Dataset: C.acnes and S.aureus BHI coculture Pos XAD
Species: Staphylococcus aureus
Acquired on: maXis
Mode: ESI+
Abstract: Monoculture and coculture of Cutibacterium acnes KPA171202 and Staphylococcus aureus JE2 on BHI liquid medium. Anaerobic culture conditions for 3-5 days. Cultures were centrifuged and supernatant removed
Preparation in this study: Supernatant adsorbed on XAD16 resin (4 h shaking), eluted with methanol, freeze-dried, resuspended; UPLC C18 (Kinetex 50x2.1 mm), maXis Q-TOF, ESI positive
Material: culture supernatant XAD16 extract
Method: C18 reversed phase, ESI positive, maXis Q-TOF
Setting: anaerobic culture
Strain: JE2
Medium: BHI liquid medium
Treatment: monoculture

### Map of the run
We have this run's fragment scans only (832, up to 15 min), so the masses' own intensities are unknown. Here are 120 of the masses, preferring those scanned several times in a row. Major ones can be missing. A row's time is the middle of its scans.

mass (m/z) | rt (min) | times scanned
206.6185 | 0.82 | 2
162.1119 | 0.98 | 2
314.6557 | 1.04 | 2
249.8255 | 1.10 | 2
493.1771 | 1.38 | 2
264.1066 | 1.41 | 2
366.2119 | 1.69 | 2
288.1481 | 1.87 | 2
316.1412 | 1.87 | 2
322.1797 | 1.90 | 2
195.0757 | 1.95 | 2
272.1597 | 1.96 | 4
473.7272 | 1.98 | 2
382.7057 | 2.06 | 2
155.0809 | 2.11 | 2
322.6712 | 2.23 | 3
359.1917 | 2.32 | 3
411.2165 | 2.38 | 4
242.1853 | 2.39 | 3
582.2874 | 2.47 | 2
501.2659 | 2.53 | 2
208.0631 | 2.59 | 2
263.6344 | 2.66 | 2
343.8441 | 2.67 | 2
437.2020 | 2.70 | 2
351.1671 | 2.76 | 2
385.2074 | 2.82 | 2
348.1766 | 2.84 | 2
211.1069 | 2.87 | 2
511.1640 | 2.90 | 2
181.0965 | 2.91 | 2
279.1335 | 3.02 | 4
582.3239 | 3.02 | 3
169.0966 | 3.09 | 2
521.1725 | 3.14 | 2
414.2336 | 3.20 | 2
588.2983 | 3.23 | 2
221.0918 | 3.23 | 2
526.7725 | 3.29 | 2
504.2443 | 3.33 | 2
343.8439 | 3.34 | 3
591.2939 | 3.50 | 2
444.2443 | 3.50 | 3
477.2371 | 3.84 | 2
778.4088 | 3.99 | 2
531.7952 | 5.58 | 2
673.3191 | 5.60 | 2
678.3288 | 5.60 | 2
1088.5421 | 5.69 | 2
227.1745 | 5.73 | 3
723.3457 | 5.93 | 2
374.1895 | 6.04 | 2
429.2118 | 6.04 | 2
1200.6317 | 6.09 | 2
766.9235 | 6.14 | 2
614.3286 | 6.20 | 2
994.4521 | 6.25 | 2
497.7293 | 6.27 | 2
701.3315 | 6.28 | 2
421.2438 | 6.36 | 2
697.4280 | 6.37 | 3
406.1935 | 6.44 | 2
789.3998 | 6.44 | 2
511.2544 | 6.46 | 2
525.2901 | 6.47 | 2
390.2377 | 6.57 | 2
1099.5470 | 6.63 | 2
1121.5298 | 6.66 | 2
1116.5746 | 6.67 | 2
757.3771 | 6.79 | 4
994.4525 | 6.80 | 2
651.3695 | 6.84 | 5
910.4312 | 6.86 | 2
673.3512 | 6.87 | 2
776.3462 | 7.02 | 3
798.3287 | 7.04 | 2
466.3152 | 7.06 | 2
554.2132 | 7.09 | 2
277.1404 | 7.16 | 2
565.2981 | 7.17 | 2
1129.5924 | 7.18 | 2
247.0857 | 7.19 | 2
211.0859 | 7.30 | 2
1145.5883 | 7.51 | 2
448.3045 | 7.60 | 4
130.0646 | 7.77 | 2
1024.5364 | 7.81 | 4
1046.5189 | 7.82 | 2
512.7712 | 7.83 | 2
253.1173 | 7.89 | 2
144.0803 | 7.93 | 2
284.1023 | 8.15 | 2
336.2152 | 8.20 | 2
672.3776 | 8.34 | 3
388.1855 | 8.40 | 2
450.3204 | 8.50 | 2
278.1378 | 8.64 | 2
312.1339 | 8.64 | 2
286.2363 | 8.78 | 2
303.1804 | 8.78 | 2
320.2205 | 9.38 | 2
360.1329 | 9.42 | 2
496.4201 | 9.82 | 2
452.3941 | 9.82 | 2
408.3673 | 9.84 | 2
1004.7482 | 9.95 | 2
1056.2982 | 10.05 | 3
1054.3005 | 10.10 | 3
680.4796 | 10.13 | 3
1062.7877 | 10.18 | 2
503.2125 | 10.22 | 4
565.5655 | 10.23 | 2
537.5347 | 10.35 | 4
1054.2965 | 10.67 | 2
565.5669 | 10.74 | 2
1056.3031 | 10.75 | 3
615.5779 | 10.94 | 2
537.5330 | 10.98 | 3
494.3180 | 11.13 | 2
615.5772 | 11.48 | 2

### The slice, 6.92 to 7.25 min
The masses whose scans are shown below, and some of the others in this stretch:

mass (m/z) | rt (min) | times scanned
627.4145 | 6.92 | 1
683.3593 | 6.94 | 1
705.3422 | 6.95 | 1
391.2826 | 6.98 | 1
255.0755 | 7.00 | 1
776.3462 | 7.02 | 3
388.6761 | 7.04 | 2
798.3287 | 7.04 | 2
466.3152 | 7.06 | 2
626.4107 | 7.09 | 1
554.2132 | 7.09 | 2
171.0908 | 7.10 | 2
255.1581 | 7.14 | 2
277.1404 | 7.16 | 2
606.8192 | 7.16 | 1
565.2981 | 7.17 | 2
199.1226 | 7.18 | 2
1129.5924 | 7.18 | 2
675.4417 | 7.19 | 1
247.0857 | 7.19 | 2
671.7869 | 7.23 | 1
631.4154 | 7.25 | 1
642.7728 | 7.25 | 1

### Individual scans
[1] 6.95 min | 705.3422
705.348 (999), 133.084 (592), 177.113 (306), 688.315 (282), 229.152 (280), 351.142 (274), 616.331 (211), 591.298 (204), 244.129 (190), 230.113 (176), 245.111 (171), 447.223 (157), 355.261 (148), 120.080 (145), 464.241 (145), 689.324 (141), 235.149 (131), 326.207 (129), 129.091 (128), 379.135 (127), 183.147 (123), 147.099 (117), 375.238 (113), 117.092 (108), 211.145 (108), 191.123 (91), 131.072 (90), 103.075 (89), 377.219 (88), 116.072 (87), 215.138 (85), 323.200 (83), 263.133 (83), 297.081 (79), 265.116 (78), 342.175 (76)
Precursor loses NH3 to 688.315. By mass alone: 120.080 C8H10N+, 103.075 C5H11O2+. Often a marker: 120.080 (phenylalanine immonium); isomers are possible.

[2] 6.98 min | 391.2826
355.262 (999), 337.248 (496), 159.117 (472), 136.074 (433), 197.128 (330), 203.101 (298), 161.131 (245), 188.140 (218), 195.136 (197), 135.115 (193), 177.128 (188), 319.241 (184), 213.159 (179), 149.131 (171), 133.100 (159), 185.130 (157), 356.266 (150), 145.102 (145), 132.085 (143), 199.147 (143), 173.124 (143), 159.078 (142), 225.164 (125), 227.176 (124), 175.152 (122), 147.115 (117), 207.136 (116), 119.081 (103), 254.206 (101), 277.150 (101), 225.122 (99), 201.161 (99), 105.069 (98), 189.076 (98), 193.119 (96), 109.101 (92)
Ion formula C24H39O4+; adduct and structure open.

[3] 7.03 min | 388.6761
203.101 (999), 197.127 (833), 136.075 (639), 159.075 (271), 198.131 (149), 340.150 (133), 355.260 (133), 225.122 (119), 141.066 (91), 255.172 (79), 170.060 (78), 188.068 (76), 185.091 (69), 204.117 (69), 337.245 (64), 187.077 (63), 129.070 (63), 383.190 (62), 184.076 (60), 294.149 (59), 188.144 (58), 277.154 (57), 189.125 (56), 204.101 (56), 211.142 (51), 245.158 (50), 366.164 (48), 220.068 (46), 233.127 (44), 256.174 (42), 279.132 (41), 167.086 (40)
By mass alone: 159.075 C6H11N2O3+, 129.070 C10H9+.

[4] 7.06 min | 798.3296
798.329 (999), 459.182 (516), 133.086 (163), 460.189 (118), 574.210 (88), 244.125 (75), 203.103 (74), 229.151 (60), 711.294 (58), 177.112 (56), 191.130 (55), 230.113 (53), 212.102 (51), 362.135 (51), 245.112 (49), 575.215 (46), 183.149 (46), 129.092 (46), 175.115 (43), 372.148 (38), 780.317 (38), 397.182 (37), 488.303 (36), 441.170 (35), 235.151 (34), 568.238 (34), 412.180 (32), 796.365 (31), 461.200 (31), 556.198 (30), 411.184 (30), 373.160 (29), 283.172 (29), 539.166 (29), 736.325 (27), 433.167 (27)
Tentative composition C35H49N7NaO13+. This ion alone may not settle the call.
Peak formulas, by exact mass: 798.329 C35H49N7NaO13+ precursor; 780.317 C35H47N7NaO12+ (H2O lost); 736.325 C34H47N7NaO10+ (CH2O3 lost); 229.151 C9H22N2NaO3+; 212.102 C9H14N3O3+; 191.130 C12H17NO+•; 183.149 C10H19N2O+; 133.086 C6H13O3+

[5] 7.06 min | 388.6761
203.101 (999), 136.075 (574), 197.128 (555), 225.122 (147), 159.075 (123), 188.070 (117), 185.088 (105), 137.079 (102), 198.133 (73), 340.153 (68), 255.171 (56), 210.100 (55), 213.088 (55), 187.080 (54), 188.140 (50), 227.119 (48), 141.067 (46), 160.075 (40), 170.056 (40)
By mass alone: 159.075 C6H11N2O3+, 136.075 C8H10NO+. Often a marker: 136.075 (tyrosine immonium); isomers are possible.

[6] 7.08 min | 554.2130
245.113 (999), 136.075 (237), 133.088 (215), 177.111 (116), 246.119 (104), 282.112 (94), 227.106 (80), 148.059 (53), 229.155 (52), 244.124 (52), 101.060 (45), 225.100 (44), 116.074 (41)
Tentative composition C28H32N3O9+.
Peak formulas, by exact mass: 282.112 C17H16NO3+; 245.113 C10H17N2O5+; 227.106 C15H15O2+; 225.100 C14H13N2O+; 177.111 C8H17O4+; 148.059 C5H10NO4+; 136.075 C8H10NO+; 133.088 C9H11N+•; 101.060 C5H9O2+

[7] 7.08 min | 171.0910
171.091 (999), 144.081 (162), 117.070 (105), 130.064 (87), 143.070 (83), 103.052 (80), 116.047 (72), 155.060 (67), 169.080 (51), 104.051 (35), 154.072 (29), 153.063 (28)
Ion formula C11H11N2+; adduct and structure open. This scan alone may not settle the call.

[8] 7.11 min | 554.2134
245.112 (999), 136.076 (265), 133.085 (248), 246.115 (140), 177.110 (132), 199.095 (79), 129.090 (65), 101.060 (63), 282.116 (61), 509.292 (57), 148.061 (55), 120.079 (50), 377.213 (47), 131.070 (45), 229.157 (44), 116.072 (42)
Ion C28H32N3O9+, likely [M+H]+ of C28H31N3O9; structure open.
Peak formulas, by exact mass: 282.116 C10H20NO8+; 245.112 C10H17N2O5+; 229.157 C16H21O+; 199.095 C10H15O4+; 148.061 C5H10NO4+; 133.085 C6H13O3+; 131.070 C6H11O3+; 129.090 C7H13O2+

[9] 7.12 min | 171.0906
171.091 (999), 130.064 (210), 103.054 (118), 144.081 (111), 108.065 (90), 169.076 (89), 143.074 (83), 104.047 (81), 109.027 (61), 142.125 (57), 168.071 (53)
Ion formula C11H11N2+; adduct and structure open.

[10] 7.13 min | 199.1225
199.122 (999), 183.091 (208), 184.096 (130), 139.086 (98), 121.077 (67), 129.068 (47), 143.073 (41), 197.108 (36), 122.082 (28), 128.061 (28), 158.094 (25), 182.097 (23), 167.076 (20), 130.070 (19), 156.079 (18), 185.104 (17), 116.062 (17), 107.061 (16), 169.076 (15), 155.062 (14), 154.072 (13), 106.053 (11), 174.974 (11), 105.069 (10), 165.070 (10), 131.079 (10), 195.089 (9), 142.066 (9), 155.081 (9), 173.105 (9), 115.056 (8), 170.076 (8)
Ion formula C13H15N2+; adduct and structure open. This scan alone may not settle the call.

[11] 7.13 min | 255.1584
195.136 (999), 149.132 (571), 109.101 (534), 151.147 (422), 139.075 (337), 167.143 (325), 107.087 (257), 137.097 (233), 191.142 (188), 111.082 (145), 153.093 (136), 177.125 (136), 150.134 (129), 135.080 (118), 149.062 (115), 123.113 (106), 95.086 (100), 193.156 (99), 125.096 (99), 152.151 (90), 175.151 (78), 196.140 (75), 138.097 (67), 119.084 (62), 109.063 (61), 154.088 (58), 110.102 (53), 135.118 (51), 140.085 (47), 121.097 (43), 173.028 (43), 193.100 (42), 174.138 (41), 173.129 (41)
Ion C14H23O4+, likely [M+H]+ of C14H22O4; structure open.
Peak formulas, by exact mass: 195.136 C12H19O2+ (C2H4O2 lost); 191.142 C13H19O+ (CH2O2 + H2O lost); 167.143 C11H19O+ (C3H4O3 lost); 151.147 C11H19+; 149.132 C11H17+; 139.075 C8H11O2+; 135.080 C9H11O+; 125.096 C8H13O+; 109.101 C8H13+; 109.063 C7H9O+; 95.086 C7H11+

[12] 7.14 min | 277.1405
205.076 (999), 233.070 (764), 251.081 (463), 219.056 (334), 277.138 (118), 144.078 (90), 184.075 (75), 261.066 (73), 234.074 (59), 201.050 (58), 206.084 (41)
Comes out with scan 11, and the two masses fit one molecule, C14H22O4, as [M+H]+ there and [M+Na]+ here. So this ion is probably C14H22NaO4+.

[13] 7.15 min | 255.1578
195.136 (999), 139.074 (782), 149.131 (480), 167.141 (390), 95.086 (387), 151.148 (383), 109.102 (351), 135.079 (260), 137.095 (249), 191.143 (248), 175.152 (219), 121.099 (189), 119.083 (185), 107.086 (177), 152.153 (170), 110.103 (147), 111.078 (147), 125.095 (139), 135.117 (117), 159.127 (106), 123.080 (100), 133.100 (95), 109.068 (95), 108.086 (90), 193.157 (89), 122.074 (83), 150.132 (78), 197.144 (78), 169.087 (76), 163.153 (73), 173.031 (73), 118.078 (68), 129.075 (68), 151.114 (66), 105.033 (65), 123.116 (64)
Tentative composition C14H23O4+. This scan alone may not settle the call.
Peak formulas, by exact mass: 195.136 C12H19O2+ (C2H4O2 lost); 193.157 C13H21O+ (CH2O3 lost); 151.148 C11H19+; 149.131 C11H17+; 139.074 C8H11O2+; 137.095 C9H13O+; 135.117 C10H15+; 135.079 C9H11O+; 133.100 C10H13+; 125.095 C8H13O+; 123.116 C9H15+; 123.080 C8H11O+; 107.086 C8H11+; 105.033 C7H5O+

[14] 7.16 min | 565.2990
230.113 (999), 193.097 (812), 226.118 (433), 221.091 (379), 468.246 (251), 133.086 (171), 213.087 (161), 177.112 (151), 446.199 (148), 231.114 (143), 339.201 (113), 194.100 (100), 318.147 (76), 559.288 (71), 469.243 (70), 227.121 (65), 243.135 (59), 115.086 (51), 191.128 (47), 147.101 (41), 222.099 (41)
By mass alone: 133.086 C6H13O3+, 115.086 C5H11N2O+. Often a marker: 133.086 (polyethylene glycol unit); isomers are possible.

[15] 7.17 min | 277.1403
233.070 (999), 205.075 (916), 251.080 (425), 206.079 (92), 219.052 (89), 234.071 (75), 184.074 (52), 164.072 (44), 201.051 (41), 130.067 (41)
Appears at about the same time as scan 11, and together they fit one molecule, C14H22O4, as [M+H]+ there and [M+Na]+ here. That would make the ion C14H22NaO4+.

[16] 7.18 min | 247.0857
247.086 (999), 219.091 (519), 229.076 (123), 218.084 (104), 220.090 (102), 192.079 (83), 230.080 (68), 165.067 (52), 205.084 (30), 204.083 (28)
Ion C16H11N2O+, likely [M+H]+ of C16H10N2O; structure open. This scan alone may not settle the call.
Peak formulas, by exact mass: 247.086 C16H11N2O+ precursor; 229.076 C16H9N2+ (H2O lost); 219.091 C15H11N2+ (CO lost); 218.084 C15H10N2+•

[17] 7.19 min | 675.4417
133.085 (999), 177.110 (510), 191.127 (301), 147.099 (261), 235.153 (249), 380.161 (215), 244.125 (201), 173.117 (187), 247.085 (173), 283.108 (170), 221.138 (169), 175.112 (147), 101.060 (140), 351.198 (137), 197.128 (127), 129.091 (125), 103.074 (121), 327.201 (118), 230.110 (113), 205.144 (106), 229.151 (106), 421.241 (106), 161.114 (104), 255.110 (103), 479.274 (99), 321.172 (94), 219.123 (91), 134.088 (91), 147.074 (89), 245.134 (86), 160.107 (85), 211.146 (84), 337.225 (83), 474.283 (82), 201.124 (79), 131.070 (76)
By mass alone: 160.107 C6H14N3O2+, 133.085 C6H13O3+, 131.070 C6H11O3+, 129.091 C7H13O2+, 101.060 C5H9O2+. Often a marker: 133.085 (polyethylene glycol unit); isomers are possible.

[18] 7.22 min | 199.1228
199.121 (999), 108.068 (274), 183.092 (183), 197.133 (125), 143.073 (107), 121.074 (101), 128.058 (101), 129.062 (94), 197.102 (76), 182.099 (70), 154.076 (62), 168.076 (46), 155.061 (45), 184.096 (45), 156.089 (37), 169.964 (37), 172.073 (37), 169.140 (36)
Ion C13H15N2+, likely [M+H]+ of C13H14N2; structure open.

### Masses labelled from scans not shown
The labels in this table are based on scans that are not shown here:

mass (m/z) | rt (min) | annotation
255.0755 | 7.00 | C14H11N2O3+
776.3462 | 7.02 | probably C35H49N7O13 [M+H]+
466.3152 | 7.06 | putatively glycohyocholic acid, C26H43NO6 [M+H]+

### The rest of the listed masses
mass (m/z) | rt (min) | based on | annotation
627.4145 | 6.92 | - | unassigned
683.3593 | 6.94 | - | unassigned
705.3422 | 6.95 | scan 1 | unassigned
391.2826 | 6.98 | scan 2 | probably C24H39O4+
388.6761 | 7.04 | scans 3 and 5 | unassigned
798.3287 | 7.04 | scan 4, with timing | probably [M+Na]+ of the molecule that gives 776.3462 (C35H49N7O13)
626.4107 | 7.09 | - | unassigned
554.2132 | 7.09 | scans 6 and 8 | probably C28H31N3O9 [M+H]+
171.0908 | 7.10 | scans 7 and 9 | probably C11H11N2+
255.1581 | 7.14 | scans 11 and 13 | probably C14H22O4 [M+H]+
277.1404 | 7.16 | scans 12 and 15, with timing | probably [M+Na]+ of the molecule that gives 255.1581 (C14H22O4)
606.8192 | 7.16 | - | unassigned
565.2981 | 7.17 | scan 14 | unassigned
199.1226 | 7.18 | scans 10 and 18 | probably C13H14N2 [M+H]+
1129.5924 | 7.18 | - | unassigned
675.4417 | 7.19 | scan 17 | unassigned
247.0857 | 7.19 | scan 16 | probably C16H10N2O [M+H]+
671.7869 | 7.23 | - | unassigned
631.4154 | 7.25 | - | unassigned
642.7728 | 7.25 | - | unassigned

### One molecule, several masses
- At 7.02 min, 2 masses probably come from one molecule, C35H49N7O13: 776.3462 [M+H]+ and 798.3287 [M+Na]+.
- At 7.14 min, 2 masses probably come from one molecule, C14H22O4: 255.1581 [M+H]+ and 277.1404 [M+Na]+.